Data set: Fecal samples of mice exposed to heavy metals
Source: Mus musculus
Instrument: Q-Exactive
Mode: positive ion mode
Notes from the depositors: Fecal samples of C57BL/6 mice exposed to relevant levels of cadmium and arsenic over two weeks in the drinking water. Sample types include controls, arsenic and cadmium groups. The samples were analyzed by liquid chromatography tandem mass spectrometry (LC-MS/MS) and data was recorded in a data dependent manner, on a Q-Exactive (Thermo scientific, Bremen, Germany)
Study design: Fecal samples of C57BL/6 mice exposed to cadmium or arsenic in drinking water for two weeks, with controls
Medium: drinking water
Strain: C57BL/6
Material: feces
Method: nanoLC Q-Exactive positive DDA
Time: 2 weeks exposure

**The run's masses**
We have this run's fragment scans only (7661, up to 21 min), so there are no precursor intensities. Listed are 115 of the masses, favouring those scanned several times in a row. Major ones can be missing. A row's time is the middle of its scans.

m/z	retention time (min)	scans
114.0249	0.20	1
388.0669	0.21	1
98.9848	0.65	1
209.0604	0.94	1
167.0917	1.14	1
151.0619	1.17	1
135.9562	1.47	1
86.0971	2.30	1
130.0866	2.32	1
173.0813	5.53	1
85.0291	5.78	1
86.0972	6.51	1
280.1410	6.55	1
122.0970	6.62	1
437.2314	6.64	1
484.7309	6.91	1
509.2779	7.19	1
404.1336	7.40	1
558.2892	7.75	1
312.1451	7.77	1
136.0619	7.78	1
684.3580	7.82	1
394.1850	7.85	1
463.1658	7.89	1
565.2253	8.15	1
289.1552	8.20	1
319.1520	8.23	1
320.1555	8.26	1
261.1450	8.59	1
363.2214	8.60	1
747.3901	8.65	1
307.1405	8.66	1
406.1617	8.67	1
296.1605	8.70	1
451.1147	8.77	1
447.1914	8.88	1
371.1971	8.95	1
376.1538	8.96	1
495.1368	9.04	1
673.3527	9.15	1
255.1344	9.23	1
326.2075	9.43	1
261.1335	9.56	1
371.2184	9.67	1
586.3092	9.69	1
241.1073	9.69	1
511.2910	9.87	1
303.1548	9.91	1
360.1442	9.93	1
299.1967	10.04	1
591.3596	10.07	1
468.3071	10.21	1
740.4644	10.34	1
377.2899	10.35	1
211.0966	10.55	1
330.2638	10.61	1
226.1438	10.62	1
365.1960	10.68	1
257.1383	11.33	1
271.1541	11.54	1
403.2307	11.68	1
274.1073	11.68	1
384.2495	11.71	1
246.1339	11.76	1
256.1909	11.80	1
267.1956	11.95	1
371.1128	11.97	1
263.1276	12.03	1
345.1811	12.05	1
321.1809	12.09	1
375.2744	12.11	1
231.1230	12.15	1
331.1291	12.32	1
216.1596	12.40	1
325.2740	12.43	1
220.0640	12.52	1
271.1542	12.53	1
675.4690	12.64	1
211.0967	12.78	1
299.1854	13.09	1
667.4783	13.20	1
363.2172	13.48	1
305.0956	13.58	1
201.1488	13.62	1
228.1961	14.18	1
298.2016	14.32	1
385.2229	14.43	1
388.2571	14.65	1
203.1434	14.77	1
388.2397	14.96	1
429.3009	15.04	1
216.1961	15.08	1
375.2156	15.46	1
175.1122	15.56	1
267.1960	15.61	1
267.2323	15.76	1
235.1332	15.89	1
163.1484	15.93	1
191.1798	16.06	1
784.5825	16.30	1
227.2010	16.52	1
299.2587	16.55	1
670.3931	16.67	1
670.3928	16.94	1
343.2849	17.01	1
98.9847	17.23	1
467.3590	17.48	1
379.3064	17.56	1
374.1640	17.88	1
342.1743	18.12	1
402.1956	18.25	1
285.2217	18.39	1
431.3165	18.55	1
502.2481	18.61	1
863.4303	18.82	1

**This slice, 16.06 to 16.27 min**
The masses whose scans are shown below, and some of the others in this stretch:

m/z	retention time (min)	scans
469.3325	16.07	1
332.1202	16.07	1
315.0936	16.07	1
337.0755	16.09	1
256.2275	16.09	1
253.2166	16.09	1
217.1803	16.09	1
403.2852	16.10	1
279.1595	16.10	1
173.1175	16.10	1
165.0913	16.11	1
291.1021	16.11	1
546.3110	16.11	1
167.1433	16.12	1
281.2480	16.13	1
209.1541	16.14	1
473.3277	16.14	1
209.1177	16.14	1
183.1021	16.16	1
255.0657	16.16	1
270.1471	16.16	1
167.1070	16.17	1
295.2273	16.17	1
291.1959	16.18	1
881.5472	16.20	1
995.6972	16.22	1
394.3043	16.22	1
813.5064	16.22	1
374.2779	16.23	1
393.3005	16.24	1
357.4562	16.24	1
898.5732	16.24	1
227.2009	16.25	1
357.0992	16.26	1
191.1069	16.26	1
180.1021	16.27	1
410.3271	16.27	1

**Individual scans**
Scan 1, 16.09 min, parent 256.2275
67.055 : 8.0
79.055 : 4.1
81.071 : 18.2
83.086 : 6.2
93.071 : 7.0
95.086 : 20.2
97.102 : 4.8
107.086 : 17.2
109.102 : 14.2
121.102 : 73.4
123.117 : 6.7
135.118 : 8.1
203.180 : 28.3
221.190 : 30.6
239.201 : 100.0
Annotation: Ion formula C15H30NO2+; adduct and structure open. Confidence 1.00.
Annotated peaks: 67.055: C5H7+; 79.055: C6H7+; 81.071: C6H9+; 83.086: C6H11+; 93.071: C7H9+; 95.086: C7H11+; 97.102: C7H13+; 107.086: C8H11+; 109.102: C8H13+; 121.102: C9H13+; 123.117: C9H15+; 135.118: C10H15+; 203.180: C15H23+ loss of 2 H2O + NH3; 221.190: C15H25O+ loss of H2O + NH3; 239.201: C15H27O2+ loss of NH3

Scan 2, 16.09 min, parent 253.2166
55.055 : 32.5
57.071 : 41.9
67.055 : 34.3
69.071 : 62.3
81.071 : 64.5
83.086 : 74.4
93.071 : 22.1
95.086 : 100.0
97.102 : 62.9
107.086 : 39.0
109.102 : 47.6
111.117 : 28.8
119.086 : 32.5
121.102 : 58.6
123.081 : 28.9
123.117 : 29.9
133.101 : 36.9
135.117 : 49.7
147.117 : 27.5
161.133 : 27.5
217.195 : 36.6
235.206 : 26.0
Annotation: Ion formula C16H29O2+; adduct and structure open. Confidence 1.00. Likely class: Fatty Acyls.
Annotated peaks: 55.055: C4H7+; 57.071: C4H9+; 67.055: C5H7+; 69.071: C5H9+; 81.071: C6H9+; 83.086: C6H11+; 93.071: C7H9+; 95.086: C7H11+; 97.102: C7H13+; 107.086: C8H11+; 109.102: C8H13+; 111.117: C8H15+; 119.086: C9H11+; 121.102: C9H13+; 123.081: C8H11O+; 123.117: C9H15+; 133.101: C10H13+; 135.117: C10H15+; 217.195: C16H25+ loss of 2 H2O; 235.206: C16H27O+ loss of H2O

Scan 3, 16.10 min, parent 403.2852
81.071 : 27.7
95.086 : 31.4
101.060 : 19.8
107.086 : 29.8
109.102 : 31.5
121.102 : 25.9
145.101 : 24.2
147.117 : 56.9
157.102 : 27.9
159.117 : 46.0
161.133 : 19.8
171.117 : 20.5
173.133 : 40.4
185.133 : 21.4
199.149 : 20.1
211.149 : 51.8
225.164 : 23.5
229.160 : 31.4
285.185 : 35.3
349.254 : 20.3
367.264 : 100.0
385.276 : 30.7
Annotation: Level 3: related to the [M+H]+ ion of 3a,7k-chenodeoxy-cholic-acid, CC(CCC(=O)O)C1CCC2C3C(=O)CC4CC(O)CCC4(C)C3CCC12C, with +C (+12.0000 Da). Formula C25H38O4, [M+H]+. The scaffold is a hypothesis.
Annotated peaks: 81.071: C6H9+; 95.086: C7H11+; 107.086: C8H11+; 109.102: C8H13+; 121.102: C9H13+; 145.101: C11H13+; 147.117: C11H15+; 157.102: C12H13+; 159.117: C12H15+; 161.133: C12H17+; 171.117: C13H15+; 173.133: C13H17+; 185.133: C14H17+; 199.149: C15H19+; 211.149: C16H19+; 225.164: C17H21+; 229.160: C16H21O+; 349.254: C25H33O+ loss of 3 H2O; 367.264: C25H35O2+ loss of 2 H2O; 385.276: C25H37O3+ loss of H2O

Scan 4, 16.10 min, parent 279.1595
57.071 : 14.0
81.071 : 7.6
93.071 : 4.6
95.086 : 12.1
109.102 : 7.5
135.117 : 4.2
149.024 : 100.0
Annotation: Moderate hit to Dibutyl phthalate, C(CCC)OC(=O)c1ccccc1C(=O)OCCCC; C16H22O4 as [M+H]+. The formula is firmer than the structure. The isomer Diisobutyl phthalate (CC(C)COC(=O)c1ccccc1C(=O)OCC(C)C) fits about as well. Belongs to Benzenoids > Benzene and substituted derivatives.
Annotated peaks: 81.071: C6H9+; 93.071: C7H9+; 95.086: C7H11+; 109.102: C8H13+; 135.117: C10H15+; 149.024: C8H5O3+

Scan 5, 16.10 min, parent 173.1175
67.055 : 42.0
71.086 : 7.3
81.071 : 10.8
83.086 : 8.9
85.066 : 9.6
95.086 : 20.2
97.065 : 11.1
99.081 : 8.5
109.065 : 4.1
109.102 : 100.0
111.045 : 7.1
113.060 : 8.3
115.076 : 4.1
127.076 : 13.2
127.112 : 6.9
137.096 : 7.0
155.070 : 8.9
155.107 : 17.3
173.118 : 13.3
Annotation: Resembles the [M+H]+ spectrum of FA 9:2 (m/z 155.1067); the precursor differs by +H2O. That gives C9H17O3+. Most simply water added: a hydrated form, or a less dehydrated ion of the same compound, position undetermined. The formula is firmer than the structure.
Annotated peaks: 67.055: C5H7+; 81.071: C6H9+ loss of C3H8O3; 83.086: C6H11+ loss of C3H6O3; 85.066: C5H9O+ loss of C4H8O2; 95.086: C7H11+ loss of C2H6O3; 97.065: C6H9O+ loss of C3H8O2; 99.081: C6H11O+ loss of C3H6O2; 109.065: C7H9O+; 109.102: C8H13+ loss of CH2O2 + H2O; 113.060: C6H9O2+ loss of C3H8O; 115.076: C6H11O2+ loss of C3H6O; 127.076: C7H11O2+ loss of C2H6O; 127.112: C8H15O+ loss of CH2O2; 137.096: C9H13O+ loss of 2 H2O; 155.107: C9H15O2+ loss of H2O; 173.118: C9H17O3+ (precursor)

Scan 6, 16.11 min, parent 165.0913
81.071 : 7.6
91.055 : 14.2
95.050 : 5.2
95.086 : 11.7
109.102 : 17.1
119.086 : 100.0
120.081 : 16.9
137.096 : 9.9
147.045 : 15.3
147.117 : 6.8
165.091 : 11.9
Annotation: Losses from the precursor: CH2O2 to 119.086. Formula candidates: C10H13O2+ 0.92. Assuming C10H13O2+: assigned product ions: 137.096 C9H13O+, 119.086 C9H11+, 109.102 C8H13+, 95.086 C7H11+, 95.050 C6H7O+, 91.055 C7H7+, 81.071 C6H9+.

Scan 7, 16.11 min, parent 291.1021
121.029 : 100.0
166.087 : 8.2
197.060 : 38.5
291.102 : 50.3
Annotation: Ion formula C19H15O3+; adduct and structure open. Confidence 0.99. Likely class: Benzene and substituted derivatives.
Annotated peaks: 121.029: C7H5O2+; 197.060: C13H9O2+ loss of C6H6O; 291.102: C19H15O3+ (precursor)

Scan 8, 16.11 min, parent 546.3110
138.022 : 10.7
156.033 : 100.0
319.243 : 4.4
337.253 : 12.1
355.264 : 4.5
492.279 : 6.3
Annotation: Likely formula C27H47NO8S ([M+H]+, ion C27H48NO8S+). Confidence 0.94. Likely class: Steroids and steroid derivatives.
Annotated peaks: 138.022: C3H8NO3S+; 156.033: C3H10NO4S+; 319.243: C24H31+; 337.253: C24H33O+; 355.264: C24H35O2+; 492.279: C27H42NO5S+ loss of 3 H2O
Ranked candidates for C27H47NO8S [M+H]+: CC(CCC(=O)NC(CO)CS(=O)(=O)O)C1CCC2C3C(O)C(O)C4CC(O)CCC4(C)C3CCC12C (in silico) 19%; CC(CCC(=O)NC(CO)CS(=O)(=O)O)C1CCC2C3C(O)CC4CC(O)CCC4(C)C3CC(O)C12C 7%; other 74%

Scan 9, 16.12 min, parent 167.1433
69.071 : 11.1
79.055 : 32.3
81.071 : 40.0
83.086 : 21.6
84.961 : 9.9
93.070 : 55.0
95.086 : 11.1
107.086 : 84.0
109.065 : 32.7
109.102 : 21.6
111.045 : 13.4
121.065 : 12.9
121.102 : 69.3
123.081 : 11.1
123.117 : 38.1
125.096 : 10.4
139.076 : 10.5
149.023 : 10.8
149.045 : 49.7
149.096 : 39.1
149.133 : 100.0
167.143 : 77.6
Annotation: Ion formula C11H19O+; adduct and structure open. Confidence 1.00.
Annotated peaks: 69.071: C5H9+ loss of C6H10O; 79.055: C6H7+ loss of C5H12O; 81.071: C6H9+ loss of C5H10O; 83.086: C6H11+ loss of C5H8O; 93.070: C7H9+ loss of C4H10O; 95.086: C7H11+ loss of C4H8O; 107.086: C8H11+ loss of C3H8O; 109.065: C7H9O+ loss of C4H10; 109.102: C8H13+ loss of C3H6O; 121.102: C9H13+ loss of C2H6O; 123.081: C8H11O+ loss of C3H8; 123.117: C9H15+ loss of C2H4O; 125.096: C8H13O+ loss of C3H6; 149.133: C11H17+ loss of H2O; 167.143: C11H19O+ (precursor)

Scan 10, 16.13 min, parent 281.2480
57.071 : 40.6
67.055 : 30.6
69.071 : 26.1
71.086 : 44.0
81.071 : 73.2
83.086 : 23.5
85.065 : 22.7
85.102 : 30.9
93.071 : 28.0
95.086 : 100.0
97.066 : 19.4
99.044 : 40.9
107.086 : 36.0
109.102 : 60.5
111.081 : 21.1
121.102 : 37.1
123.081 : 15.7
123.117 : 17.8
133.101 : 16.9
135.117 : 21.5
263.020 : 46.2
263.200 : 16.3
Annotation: Ion formula C18H33O2+; adduct and structure open. Confidence 1.00.
Annotated peaks: 57.071: C4H9+; 67.055: C5H7+; 69.071: C5H9+; 71.086: C5H11+; 81.071: C6H9+; 83.086: C6H11+; 85.065: C5H9O+; 85.102: C6H13+; 93.071: C7H9+; 95.086: C7H11+; 97.066: C6H9O+; 99.044: C5H7O2+; 107.086: C8H11+; 109.102: C8H13+; 111.081: C7H11O+; 121.102: C9H13+; 123.081: C8H11O+; 123.117: C9H15+; 133.101: C10H13+; 135.117: C10H15+

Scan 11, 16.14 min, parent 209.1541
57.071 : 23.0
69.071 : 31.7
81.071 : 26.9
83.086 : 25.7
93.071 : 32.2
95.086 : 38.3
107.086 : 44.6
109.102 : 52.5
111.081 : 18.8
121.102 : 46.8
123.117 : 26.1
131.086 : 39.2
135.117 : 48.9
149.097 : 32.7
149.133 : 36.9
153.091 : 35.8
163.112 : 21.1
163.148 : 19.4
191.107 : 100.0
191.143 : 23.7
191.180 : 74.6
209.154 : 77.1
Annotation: Ion formula C13H21O2+; adduct and structure open. Confidence 1.00.
Annotated peaks: 57.071: C4H9+; 69.071: C5H9+; 81.071: C6H9+; 83.086: C6H11+; 93.071: C7H9+; 95.086: C7H11+; 107.086: C8H11+; 109.102: C8H13+; 111.081: C7H11O+ loss of C6H10O; 121.102: C9H13+ loss of C4H8O2; 123.117: C9H15+ loss of C4H6O2; 131.086: C10H11+; 135.117: C10H15+ loss of C3H6O2; 149.097: C10H13O+ loss of C3H8O; 149.133: C11H17+ loss of C2H4O2; 153.091: C9H13O2+ loss of C4H8; 163.112: C11H15O+ loss of C2H6O; 163.148: C12H19+ loss of CH2O2; 191.143: C13H19O+ loss of H2O; 209.154: C13H21O2+ (precursor)

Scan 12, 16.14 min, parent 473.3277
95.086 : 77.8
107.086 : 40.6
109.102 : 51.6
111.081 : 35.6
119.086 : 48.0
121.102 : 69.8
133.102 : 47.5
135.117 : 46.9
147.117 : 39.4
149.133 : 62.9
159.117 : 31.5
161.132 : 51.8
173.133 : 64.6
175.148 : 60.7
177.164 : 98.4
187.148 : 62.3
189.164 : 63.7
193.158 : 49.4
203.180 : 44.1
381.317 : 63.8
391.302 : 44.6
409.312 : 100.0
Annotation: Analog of Platanic acid (CC(=O)C1CCC2(C(=O)O)CCC3(C)C(CCC4C5(C)CCC(O)C(C)(C)C5CCC43C)C12); mass difference +13.9793, +O -H2. That gives C29H44O5 ([M+H]+). The scaffold is a hypothesis.
Annotated peaks: 95.086: C7H11+; 107.086: C8H11+; 109.102: C8H13+; 119.086: C9H11+; 121.102: C9H13+; 133.102: C10H13+; 135.117: C10H15+; 147.117: C11H15+; 149.133: C11H17+; 159.117: C12H15+; 161.132: C12H17+; 173.133: C13H17+; 175.148: C13H19+; 177.164: C13H21+; 187.148: C14H19+; 189.164: C14H21+; 203.180: C15H23+; 391.302: C28H39O+; 409.312: C28H41O2+ loss of CH2O2 + H2O

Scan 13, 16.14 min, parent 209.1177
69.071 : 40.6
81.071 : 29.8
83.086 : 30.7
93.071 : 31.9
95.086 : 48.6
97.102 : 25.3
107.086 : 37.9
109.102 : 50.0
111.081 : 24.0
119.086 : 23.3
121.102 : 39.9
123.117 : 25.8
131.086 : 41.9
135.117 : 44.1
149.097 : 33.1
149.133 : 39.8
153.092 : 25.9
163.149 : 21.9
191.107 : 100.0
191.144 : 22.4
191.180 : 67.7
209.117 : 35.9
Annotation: Likely formula C12H16O3 ([M+H]+, ion C12H17O3+). Confidence 0.93.
Annotated peaks: 69.071: C5H9+; 81.071: C6H9+; 83.086: C6H11+; 93.071: C7H9+; 95.086: C7H11+; 97.102: C7H13+; 107.086: C8H11+; 109.102: C8H13+; 111.081: C7H11O+ loss of C5H6O2; 119.086: C9H11+ loss of C3H6O3; 121.102: C9H13+ loss of C3H4O3; 123.117: C9H15+ loss of C3H2O3; 131.086: C10H11+ loss of C2H6O3; 135.117: C10H15+ loss of C2H2O3; 149.097: C10H13O+ loss of C2H4O2; 153.092: C9H13O2+ loss of C3H4O; 191.107: C12H15O2+ loss of H2O; 209.117: C12H17O3+ (precursor)

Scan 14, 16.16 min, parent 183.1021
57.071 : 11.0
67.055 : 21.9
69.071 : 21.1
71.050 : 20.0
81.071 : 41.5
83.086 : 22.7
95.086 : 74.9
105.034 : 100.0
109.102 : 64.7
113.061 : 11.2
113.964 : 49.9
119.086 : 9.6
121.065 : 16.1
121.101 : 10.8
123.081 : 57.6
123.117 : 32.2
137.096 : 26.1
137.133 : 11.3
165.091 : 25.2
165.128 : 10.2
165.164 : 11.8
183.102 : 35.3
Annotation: Likely formula C10H14O3 ([M+H]+, ion C10H15O3+). Confidence 0.97.
Annotated peaks: 57.071: C4H9+; 67.055: C5H7+; 69.071: C5H9+; 71.050: C4H7O+; 81.071: C6H9+; 83.086: C6H11+; 95.086: C7H11+ loss of C3H4O3; 105.034: C7H5O+; 109.102: C8H13+ loss of C2H2O3; 113.061: C6H9O2+ loss of C4H6O; 119.086: C9H11+ loss of CH2O2 + H2O; 121.065: C8H9O+ loss of C2H6O2; 121.101: C9H13+ loss of CH2O3; 123.081: C8H11O+ loss of C2H4O2; 137.096: C9H13O+ loss of CH2O2; 165.091: C10H13O2+ loss of H2O; 183.102: C10H15O3+ (precursor)

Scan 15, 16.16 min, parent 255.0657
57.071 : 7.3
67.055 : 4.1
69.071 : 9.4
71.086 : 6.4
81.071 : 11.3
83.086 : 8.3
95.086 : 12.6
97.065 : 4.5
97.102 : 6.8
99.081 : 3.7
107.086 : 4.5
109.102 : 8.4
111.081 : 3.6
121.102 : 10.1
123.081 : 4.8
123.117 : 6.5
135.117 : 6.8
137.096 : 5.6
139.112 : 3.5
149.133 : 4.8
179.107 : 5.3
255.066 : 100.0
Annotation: Ion formula C15H11O4+; adduct and structure open. Another ion of the same compound would help confirm this.

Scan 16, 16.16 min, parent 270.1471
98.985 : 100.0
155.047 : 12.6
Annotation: Formula candidates: C10H25NO5P+ 0.10.

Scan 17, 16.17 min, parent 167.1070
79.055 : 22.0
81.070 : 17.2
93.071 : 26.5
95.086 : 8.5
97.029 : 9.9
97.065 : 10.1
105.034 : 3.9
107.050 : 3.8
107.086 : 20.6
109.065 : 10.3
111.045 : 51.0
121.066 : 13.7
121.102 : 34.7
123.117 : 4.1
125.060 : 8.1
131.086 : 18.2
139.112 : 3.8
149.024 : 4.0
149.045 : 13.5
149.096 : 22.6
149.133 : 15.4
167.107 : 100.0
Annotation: Ion formula C10H15O2+; adduct and structure open. Confidence 0.99.
Annotated peaks: 79.055: C6H7+ loss of C4H8O2; 81.070: C6H9+ loss of C4H6O2; 93.071: C7H9+ loss of C3H6O2; 95.086: C7H11+ loss of C3H4O2; 97.029: C5H5O2+ loss of C5H10; 97.065: C6H9O+ loss of C4H6O; 105.034: C7H5O+; 107.050: C7H7O+ loss of C3H8O; 107.086: C8H11+ loss of C2H4O2; 109.065: C7H9O+ loss of C3H6O; 111.045: C6H7O2+ loss of C4H8; 121.066: C8H9O+ loss of C2H6O; 121.102: C9H13+ loss of CH2O2; 123.117: C9H15+ loss of CO2; 125.060: C7H9O2+ loss of C3H6; 131.086: C10H11+ loss of 2 H2O; 139.112: C9H15O+ loss of CO; 149.096: C10H13O+ loss of H2O; 167.107: C10H15O2+ (precursor)

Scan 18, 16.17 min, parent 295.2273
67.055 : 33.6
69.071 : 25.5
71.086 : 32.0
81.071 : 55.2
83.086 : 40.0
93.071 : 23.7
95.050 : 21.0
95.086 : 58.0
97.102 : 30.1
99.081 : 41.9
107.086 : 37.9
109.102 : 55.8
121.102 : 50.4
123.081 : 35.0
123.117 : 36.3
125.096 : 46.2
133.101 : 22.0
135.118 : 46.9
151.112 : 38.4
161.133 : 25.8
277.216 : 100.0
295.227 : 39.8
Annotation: Ion formula C18H31O3+; adduct and structure open. Confidence 1.00.
Annotated peaks: 67.055: C5H7+; 69.071: C5H9+; 71.086: C5H11+; 81.071: C6H9+; 83.086: C6H11+; 93.071: C7H9+; 95.050: C6H7O+; 95.086: C7H11+; 97.102: C7H13+; 99.081: C6H11O+; 107.086: C8H11+; 109.102: C8H13+; 121.102: C9H13+; 123.081: C8H11O+; 123.117: C9H15+; 125.096: C8H13O+; 133.101: C10H13+; 135.118: C10H15+; 151.112: C10H15O+; 161.133: C12H17+; 277.216: C18H29O2+ loss of H2O; 295.227: C18H31O3+ (precursor)

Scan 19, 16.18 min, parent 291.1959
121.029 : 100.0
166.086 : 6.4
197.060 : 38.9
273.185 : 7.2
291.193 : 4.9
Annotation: Ion formula C18H27O3+; adduct and structure open. Confidence 1.00.
Annotated peaks: 121.029: C7H5O2+; 273.185: C18H25O2+ loss of H2O

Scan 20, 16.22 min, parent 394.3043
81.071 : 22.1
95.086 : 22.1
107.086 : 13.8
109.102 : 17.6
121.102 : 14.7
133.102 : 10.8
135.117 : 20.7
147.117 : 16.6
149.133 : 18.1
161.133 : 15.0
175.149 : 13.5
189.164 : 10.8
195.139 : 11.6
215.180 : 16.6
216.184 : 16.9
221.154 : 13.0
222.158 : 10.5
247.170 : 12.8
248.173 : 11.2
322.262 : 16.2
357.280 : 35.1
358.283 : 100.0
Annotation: Ion formula C24H41O4+; adduct and structure open. Confidence 0.96. Likely class: Steroids and steroid derivatives. The selected precursor is its M+1 isotope peak.

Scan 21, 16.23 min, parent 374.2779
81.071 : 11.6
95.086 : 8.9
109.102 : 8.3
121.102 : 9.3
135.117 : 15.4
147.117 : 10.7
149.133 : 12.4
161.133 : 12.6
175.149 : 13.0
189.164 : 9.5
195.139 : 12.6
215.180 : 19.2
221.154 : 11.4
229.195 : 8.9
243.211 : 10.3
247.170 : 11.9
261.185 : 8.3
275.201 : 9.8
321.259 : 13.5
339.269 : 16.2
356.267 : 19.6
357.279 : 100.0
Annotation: Losses from the precursor: H2O to 356.267. Low-mass fragments fit 161.133 C12H17+, 149.133 C11H17+, 147.117 C11H15+, 135.117 C10H15+, 121.102 C9H13+, 109.102 C8H13+, 95.086 C7H11+, 81.071 C6H9+.

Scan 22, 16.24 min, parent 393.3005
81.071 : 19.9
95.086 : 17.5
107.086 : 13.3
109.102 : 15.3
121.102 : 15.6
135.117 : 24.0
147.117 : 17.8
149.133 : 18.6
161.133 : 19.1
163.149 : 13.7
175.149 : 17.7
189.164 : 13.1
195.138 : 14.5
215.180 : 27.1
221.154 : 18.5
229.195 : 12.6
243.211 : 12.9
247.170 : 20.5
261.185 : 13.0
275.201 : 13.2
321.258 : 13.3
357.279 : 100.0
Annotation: Likely Deoxycholic acid, CC(CCC(=O)O)C1CCC2C3CCC4CC(O)CCC4(C)C3CC(O)C12C or a close isomer (C24H40O4, [M+H]+). Confidence 0.70. Likely class: Steroids and steroid derivatives.
Annotated peaks: 81.071: C6H9+; 95.086: C7H11+; 107.086: C8H11+; 109.102: C8H13+; 121.102: C9H13+; 135.117: C10H15+; 147.117: C11H15+; 149.133: C11H17+; 161.133: C12H17+; 163.149: C12H19+; 175.149: C13H19+; 189.164: C14H21+; 195.138: C12H19O2+; 215.180: C16H23+; 221.154: C14H21O2+; 229.195: C17H25+; 243.211: C18H27+; 247.170: C16H23O2+; 261.185: C17H25O2+; 275.201: C18H27O2+; 321.258: C24H33+; 357.279: C24H37O2+ loss of 2 H2O
Ranked candidates for C24H40O4 [M+H]+: Deoxycholic acid, CC(CCC(=O)O)C1CCC2C3CCC4CC(O)CCC4(C)C3CC(O)C12C 38%; Hyodeoxycholic acid, CC(CCC(=O)O)C1CCC2C3CC(O)C4CC(O)CCC4(C)C3CCC12C 11%; ChenoDeoxyCholic acid, CC(CCC(=O)O)C1CCC2C3C(O)CC4CC(O)CCC4(C)C3CCC12C 11%; CC(CCC(=O)O)C1CCC2C3CCC4CC(O)CCC4(C)C3C(O)CC12C 4%; other 36%

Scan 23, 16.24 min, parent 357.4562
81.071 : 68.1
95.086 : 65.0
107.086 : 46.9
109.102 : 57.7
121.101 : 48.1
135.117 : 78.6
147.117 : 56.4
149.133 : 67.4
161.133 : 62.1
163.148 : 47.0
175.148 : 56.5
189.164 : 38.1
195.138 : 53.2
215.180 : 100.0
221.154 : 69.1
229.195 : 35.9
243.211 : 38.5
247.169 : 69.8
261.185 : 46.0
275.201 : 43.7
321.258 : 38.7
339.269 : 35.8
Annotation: Low-mass fragments fit 149.133 C11H17+, 147.117 C11H15+, 135.117 C10H15+, 121.101 C9H13+, 109.102 C8H13+, 107.086 C8H11+, 95.086 C7H11+, 81.071 C6H9+.

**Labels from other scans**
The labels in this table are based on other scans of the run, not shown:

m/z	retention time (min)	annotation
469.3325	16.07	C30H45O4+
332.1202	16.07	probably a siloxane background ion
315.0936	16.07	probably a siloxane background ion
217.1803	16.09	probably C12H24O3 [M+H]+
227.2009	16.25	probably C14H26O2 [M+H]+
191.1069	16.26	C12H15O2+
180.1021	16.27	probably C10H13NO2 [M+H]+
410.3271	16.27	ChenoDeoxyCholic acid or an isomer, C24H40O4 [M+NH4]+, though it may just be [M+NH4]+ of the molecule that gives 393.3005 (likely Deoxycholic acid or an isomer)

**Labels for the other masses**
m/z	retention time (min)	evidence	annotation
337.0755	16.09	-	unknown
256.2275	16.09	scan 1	C15H30NO2+
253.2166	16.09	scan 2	C16H29O2+
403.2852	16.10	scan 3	probably C25H38O4 [M+H]+
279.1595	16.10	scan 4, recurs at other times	tentatively Dibutyl phthalate or an isomer, C16H22O4 [M+H]+, usually a lab contaminant (perhaps background, or a peak's tail)
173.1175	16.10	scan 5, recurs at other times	C9H17O3+ (perhaps background, or a peak's tail)
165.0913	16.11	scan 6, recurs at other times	unknown (perhaps background, or a peak's tail)
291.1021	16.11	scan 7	C19H15O3+
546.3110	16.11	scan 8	probably C27H47NO8S [M+H]+
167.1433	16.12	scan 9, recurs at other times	C11H19O+ (perhaps background, or a peak's tail)
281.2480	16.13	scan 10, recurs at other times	C18H33O2+ (perhaps background, or a peak's tail)
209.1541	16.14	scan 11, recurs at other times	C13H21O2+ (perhaps background, or a peak's tail)
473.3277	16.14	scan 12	probably C29H44O5 [M+H]+
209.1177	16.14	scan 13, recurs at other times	probably C12H16O3 [M+H]+ (perhaps background, or a peak's tail)
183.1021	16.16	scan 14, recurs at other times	probably C10H14O3 [M+H]+ (perhaps background, or a peak's tail)
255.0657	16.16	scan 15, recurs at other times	probably C15H11O4+ (perhaps background, or a peak's tail)
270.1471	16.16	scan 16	unknown
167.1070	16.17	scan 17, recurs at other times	C10H15O2+ (perhaps background, or a peak's tail)
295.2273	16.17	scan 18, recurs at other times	C18H31O3+ (perhaps background, or a peak's tail)
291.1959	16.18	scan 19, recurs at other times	C18H27O3+ (perhaps background, or a peak's tail)
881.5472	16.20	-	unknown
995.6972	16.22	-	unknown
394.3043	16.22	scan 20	perhaps an isotope peak of C24H41O4+
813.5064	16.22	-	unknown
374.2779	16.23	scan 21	unknown
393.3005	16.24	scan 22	likely Deoxycholic acid or an isomer, C24H40O4 [M+H]+
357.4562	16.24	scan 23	unknown
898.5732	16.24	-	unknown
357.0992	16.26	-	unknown